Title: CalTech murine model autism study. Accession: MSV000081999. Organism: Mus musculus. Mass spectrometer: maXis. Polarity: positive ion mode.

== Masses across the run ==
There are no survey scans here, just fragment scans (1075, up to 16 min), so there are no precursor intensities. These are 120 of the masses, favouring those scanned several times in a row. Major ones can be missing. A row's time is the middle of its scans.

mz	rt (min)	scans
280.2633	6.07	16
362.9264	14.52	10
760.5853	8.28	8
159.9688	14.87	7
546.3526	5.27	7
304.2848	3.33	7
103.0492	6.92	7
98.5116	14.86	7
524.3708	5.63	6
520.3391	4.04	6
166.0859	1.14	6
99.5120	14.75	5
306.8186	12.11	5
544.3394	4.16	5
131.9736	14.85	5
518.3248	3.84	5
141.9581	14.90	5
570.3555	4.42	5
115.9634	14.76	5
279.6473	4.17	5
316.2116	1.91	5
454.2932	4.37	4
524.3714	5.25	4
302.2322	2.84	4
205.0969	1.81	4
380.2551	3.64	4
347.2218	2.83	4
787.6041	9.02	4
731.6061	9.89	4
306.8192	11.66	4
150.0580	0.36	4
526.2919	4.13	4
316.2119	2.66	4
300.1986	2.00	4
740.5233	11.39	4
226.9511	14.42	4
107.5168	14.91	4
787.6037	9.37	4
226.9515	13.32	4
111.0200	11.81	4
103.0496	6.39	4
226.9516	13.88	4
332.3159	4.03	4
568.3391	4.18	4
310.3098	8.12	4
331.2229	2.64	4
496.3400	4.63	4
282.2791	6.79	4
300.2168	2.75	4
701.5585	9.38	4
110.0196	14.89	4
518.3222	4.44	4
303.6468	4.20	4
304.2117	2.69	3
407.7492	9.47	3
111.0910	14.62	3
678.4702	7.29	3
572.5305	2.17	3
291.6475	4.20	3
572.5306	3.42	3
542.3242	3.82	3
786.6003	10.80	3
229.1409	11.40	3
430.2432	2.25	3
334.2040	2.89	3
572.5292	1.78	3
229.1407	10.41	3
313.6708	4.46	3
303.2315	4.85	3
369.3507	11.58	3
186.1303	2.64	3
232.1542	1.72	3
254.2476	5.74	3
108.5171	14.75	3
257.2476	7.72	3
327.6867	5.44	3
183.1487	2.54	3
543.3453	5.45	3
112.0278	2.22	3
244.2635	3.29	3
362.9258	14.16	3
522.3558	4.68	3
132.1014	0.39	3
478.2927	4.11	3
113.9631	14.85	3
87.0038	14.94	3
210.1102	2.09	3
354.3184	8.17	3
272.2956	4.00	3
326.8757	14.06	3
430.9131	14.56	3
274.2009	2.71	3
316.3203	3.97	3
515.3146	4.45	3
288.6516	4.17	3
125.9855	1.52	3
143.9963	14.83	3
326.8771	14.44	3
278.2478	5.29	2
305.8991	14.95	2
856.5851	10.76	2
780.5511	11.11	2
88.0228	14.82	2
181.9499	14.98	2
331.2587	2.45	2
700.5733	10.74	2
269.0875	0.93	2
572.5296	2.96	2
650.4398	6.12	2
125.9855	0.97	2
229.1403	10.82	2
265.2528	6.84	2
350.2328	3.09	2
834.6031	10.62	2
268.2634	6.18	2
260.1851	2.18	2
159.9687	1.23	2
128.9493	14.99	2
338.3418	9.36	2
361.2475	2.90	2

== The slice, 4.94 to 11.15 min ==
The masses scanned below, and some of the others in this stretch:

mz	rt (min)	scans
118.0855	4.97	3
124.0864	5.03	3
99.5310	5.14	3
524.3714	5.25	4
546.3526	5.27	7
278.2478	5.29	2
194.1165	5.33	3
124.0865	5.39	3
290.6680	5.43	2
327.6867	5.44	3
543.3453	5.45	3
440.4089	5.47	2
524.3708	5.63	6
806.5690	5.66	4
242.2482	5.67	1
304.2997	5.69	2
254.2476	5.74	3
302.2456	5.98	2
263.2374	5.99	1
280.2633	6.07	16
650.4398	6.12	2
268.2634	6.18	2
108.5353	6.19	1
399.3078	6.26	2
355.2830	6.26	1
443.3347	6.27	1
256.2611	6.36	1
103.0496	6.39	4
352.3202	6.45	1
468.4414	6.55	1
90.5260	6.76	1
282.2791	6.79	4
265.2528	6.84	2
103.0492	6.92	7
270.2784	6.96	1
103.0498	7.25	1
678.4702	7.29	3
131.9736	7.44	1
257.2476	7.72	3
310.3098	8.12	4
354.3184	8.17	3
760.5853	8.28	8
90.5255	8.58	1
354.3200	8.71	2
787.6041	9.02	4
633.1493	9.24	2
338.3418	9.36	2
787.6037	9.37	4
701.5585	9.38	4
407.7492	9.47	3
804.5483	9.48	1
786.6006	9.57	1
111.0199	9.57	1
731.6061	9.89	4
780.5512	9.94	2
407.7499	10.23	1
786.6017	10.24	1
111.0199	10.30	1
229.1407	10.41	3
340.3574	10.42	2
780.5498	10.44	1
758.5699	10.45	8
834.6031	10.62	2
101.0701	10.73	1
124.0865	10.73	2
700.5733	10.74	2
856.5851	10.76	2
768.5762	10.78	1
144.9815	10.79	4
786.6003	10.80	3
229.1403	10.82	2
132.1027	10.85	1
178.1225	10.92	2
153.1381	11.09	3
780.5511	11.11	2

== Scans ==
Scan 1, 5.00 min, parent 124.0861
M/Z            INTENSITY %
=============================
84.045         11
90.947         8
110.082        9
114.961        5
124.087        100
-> Ion formula probably C6H10N3+. A better scan would help confirm this.

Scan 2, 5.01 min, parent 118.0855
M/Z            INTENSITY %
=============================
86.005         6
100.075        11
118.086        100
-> Composition C5H12NO2+; not identified further. Confidence 0.96.
Peaks: 118.086: C5H12NO2+ precursor; 100.075: C5H10NO+ (H2O lost)

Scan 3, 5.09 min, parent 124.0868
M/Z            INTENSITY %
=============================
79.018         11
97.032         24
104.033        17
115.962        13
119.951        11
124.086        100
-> Ion formula probably C6H10N3+. A better scan would help confirm this.

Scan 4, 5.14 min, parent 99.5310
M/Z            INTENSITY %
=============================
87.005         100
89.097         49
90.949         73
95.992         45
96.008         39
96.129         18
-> Unknown.

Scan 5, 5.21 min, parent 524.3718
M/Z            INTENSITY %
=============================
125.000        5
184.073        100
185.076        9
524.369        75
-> Composition C26H55NO7P+; not identified further. Confidence 1.00. Class: Glycerophospholipids.
Peaks: 524.369: C26H55NO7P+ precursor; 184.073: C5H15NO4P+; 125.000: C2H6O4P+

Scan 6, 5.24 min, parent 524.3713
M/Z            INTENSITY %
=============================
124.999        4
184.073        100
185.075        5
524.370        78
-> Composition C26H55NO7P+; not identified further. Confidence 1.00.
Peaks: 524.370: C26H55NO7P+ precursor; 184.073: C5H15NO4P+; 124.999: C2H6O4P+

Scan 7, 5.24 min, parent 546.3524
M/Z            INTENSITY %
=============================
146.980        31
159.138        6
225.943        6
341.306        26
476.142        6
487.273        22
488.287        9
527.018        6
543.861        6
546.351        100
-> A weak lead: LPC 18:0 or its isomer PC O-18:0, C26H54NO7P, [M+Na]+.

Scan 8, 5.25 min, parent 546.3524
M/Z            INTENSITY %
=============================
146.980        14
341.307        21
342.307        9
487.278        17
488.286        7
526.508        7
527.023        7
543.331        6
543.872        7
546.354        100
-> A weak lead: LPC 18:0 or its isomer PC O-18:0, C26H54NO7P, [M+Na]+.

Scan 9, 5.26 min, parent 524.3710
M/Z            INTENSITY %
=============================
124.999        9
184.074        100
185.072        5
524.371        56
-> Comes out with scan 7, and the two masses fit one molecule, C26H54NO7P, as [M+Na]+ there and [M+H]+ here. Lipid: LPC 18:0 (C26H54NO7P, [M+H]+).
Peaks: 524.371: C26H55NO7P+ precursor; 184.074: C5H15NO4P+; 124.999: C2H6O4P+

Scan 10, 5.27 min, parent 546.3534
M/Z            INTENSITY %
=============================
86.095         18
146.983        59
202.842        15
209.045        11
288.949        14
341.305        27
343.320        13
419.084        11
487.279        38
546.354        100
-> Appears at about the same time as scan 9, and the two masses fit one molecule, C26H54NO7P, as [M+H]+ there and [M+Na]+ here. A weak lead: LPC 18:0 or its isomer PC O-18:0, C26H54NO7P, [M+Na]+.

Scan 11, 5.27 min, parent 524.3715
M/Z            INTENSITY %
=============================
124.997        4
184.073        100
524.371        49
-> Comes out with scan 7, and together they fit one molecule, C26H54NO7P, as [M+Na]+ there and [M+H]+ here. So this ion is probably C26H55NO7P+.
Peaks: 524.371: C26H55NO7P+ precursor; 184.073: C5H15NO4P+

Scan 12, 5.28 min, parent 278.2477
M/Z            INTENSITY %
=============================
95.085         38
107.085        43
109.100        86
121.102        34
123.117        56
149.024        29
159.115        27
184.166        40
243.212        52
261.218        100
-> Not annotated.

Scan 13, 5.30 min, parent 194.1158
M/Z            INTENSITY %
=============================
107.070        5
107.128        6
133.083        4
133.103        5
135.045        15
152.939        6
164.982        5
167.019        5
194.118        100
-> Ion formula probably C11H16NO2+. A better scan would help confirm this.

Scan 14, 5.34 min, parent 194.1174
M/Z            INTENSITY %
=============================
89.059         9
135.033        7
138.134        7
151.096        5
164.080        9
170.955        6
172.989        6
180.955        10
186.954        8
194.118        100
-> Ion formula probably C11H16NO2+.

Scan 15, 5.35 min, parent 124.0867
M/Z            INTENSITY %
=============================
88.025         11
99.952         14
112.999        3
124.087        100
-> Ion formula probably C6H10N3+.

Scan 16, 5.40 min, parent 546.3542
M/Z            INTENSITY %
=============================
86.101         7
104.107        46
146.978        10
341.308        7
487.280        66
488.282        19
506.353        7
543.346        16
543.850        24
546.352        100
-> Elutes with scan 9, and the two masses fit one molecule, C26H54NO7P, as [M+H]+ there and [M+Na]+ here. Likely the lipid LPC 18:0 (C26H54NO7P, [M+Na]+). Confidence 0.83.
Peaks: 546.352: C26H54NNaO7P+ precursor; 487.280: C23H45NaO7P+ (C3H9N lost); 104.107: C5H14NO+

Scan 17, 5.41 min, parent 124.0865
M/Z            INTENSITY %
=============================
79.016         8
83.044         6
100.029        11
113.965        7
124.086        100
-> Ion formula probably C6H10N3+. A better scan would help confirm this.

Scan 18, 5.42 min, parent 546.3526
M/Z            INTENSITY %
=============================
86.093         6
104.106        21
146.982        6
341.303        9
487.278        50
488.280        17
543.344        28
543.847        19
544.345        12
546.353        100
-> Comes out with scan 9, and the two masses fit one molecule, C26H54NO7P, as [M+H]+ there and [M+Na]+ here. Likely the lipid LPC 18:0 (C26H54NO7P, [M+Na]+). Confidence 0.85.
Peaks: 546.353: C26H54NNaO7P+ precursor; 487.278: C23H45NaO7P+ (C3H9N lost); 341.303: C21H41O3+; 146.982: C2H5NaO4P+; 104.106: C5H14NO+

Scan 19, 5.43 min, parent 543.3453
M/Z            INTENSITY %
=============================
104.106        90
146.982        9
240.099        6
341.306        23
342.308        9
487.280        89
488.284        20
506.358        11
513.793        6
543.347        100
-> Neutral losses: C4H8 to 487.280.

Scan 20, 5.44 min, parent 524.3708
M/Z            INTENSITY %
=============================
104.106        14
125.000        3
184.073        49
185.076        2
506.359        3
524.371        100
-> [M+H]+ of LPC 18:0, C26H54NO7P (rule-based lipid annotation). Branching and the place of the chain on the backbone are not determined.
Peaks: 524.371: C26H55NO7P+ precursor; 506.359: C26H53NO6P+ (H2O lost); 184.073: C5H15NO4P+; 125.000: C2H6O4P+; 104.106: C5H14NO+

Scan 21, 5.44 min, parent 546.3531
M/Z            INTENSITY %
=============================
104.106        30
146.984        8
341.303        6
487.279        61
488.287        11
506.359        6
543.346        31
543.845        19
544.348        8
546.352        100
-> Appears at about the same time as scan 9, and the two masses fit one molecule, C26H54NO7P, as [M+H]+ there and [M+Na]+ here. Likely the lipid LPC 18:0 (C26H54NO7P, [M+Na]+). Confidence 0.85.
Peaks: 546.352: C26H54NNaO7P+ precursor; 487.279: C23H45NaO7P+ (C3H9N lost); 341.303: C21H41O3+; 146.984: C4H4O4P+; 104.106: C5H14NO+

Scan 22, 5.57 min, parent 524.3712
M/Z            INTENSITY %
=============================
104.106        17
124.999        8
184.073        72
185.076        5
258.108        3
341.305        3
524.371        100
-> Lipid: LPC 18:0 (C26H54NO7P, [M+H]+).
Peaks: 524.371: C26H55NO7P+ precursor; 341.305: C21H41O3+; 258.108: C8H21NO6P+; 184.073: C5H15NO4P+; 124.999: C2H6O4P+; 104.106: C5H14NO+

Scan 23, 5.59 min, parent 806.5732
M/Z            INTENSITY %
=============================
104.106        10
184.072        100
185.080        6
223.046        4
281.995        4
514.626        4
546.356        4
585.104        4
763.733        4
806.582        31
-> [M+H]+ of PC 38:6, C46H80NO8P (rule-based lipid annotation).
Peaks: 546.356: C28H53NO7P+; 185.080: C9H13O4+; 184.072: C5H15NO4P+; 104.106: C5H14NO+

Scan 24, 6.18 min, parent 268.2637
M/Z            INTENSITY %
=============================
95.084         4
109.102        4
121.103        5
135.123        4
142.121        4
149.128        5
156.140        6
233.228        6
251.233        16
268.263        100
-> Ion formula probably C17H34NO+.

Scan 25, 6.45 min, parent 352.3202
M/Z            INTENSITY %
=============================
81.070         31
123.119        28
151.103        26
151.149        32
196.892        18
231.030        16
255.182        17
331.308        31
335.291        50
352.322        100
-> Composition C22H42NO2+; not identified further. Some main peaks are unassigned, so the spectrum may be mixed.

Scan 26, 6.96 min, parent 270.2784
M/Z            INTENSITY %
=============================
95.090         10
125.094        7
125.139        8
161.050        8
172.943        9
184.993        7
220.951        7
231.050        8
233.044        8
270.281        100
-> Ion formula probably C17H36NO+. Another ion of the same compound would help confirm this.

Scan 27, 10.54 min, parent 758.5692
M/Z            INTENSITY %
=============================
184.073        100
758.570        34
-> A weak lead: PC 34:2, C42H80NO8P, [M+H]+. Confidence 0.54.
Peaks: 758.570: C42H81NO8P+ precursor; 184.073: C5H15NO4P+

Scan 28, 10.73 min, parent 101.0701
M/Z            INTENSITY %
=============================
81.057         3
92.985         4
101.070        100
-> Ion formula probably C4H9N2O+. A better scan would help confirm this.

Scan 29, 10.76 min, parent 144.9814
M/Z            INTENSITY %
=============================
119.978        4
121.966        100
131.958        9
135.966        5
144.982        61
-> Likely inorganic or metal-containing ion. Confidence 0.80.

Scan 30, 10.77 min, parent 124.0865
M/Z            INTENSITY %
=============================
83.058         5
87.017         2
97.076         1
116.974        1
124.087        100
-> Composition C6H10N3+; not identified further. A better scan would help confirm this.

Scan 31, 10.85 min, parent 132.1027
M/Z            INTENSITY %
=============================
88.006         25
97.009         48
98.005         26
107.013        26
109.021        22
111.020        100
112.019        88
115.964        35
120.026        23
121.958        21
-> Composition C6H14NO2+; not identified further. A better scan would help confirm this. Some main peaks are unassigned, so the spectrum may be mixed.

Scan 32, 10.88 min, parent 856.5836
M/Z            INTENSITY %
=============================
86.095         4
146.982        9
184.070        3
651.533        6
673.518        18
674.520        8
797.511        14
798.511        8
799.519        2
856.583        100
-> A weak lead: PC 40:6, C48H84NO8P, [M+Na]+. Confidence 0.54.
Peaks: 856.583: C48H84NNaO8P+ precursor; 799.519: C45H77NaO8P+ (C3H7N lost); 797.511: C45H75NaO8P+ (C3H9N lost); 146.982: C2H5NaO4P+; 86.095: C5H12N+

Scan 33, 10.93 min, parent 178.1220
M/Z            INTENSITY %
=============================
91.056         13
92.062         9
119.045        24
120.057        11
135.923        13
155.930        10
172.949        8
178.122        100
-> Ion formula probably C11H16NO+.

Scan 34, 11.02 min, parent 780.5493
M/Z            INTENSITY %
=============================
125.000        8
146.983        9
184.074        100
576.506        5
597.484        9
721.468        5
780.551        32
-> Ion formula probably C42H80NNaO8P+. Confidence 0.62.
Peaks: 780.551: C42H80NNaO8P+ precursor; 146.983: C4H4O4P+

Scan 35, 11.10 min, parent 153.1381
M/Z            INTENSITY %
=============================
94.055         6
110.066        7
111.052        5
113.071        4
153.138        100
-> Ion formula probably C9H17N2+.

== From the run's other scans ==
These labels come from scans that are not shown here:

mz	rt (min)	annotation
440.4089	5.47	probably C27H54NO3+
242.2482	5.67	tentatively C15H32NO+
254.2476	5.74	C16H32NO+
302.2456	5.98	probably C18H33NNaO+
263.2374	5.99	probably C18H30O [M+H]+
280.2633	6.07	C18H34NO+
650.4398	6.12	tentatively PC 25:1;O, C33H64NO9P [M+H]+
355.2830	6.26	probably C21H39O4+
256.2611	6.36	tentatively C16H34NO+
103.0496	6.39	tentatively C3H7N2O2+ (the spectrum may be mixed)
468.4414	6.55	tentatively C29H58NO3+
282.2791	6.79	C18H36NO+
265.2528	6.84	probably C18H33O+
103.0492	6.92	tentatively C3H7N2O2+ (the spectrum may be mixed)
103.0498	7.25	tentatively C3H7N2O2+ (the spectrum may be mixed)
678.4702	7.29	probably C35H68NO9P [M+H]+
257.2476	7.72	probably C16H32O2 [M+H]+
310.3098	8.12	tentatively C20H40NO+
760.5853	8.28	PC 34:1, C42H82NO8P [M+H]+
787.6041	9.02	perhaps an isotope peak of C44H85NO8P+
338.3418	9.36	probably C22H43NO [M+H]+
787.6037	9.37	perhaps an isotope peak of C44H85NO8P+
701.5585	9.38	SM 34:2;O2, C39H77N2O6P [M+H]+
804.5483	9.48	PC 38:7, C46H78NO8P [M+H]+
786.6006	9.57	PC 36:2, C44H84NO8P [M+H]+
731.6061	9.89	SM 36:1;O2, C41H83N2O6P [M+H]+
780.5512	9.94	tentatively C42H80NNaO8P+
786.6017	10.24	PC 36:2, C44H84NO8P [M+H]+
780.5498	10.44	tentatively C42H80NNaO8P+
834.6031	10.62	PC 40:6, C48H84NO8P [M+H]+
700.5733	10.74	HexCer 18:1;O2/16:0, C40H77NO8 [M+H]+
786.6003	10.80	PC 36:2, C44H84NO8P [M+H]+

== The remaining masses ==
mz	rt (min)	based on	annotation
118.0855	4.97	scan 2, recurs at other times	C5H12NO2+ (perhaps background, or a peak's tail)
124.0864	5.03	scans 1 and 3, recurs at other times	tentatively C6H10N3+ (perhaps background, or a peak's tail)
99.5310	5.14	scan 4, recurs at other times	unlabelled (perhaps background, or a peak's tail)
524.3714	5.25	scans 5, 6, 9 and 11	LPC 18:0, C26H54NO7P [M+H]+
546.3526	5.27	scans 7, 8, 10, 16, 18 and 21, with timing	probably [M+Na]+ of the molecule that gives 524.3714 (LPC 18:0)
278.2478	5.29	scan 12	unlabelled
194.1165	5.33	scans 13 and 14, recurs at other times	tentatively C11H16NO2+ (perhaps background, or a peak's tail)
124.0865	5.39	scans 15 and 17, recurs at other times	tentatively C6H10N3+ (perhaps background, or a peak's tail)
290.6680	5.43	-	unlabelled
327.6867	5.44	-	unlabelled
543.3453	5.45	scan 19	unlabelled
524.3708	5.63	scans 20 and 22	LPC 18:0, C26H54NO7P [M+H]+
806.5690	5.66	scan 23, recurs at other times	PC 38:6, C46H80NO8P [M+H]+ (perhaps background, or a peak's tail)
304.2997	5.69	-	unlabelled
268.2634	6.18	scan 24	tentatively C17H34NO+
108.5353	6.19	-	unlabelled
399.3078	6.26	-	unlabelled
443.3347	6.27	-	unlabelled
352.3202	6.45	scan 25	probably C22H42NO2+ (the spectrum may be mixed)
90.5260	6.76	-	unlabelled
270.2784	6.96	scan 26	tentatively C17H36NO+
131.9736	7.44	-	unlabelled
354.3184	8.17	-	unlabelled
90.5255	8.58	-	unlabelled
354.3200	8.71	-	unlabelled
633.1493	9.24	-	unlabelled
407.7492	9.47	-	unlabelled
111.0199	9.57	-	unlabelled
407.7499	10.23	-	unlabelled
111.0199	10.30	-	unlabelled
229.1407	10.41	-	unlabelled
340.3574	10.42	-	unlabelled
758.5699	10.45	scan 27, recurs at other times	tentatively PC 34:2, C42H80NO8P [M+H]+ (perhaps background, or a peak's tail)
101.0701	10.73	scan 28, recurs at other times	tentatively C4H9N2O+ (perhaps background, or a peak's tail)
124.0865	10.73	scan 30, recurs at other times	probably C6H10N3+ (perhaps background, or a peak's tail)
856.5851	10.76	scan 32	tentatively PC 40:6, C48H84NO8P [M+Na]+
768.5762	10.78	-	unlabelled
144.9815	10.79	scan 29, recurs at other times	probably an inorganic or metal-containing ion (perhaps background, or a peak's tail)
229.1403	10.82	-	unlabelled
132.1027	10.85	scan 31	probably C6H14NO2+ (the spectrum may be mixed)
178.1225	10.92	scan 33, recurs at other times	tentatively C11H16NO+ (perhaps background, or a peak's tail)
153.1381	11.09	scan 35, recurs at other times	tentatively C9H17N2+ (perhaps background, or a peak's tail)
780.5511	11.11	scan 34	tentatively C42H80NNaO8P+

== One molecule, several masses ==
- At 5.25 min, 2 masses probably come from one molecule, LPC 18:0 (C26H54NO7P): 524.3714 [M+H]+ and 546.3526 [M+Na]+.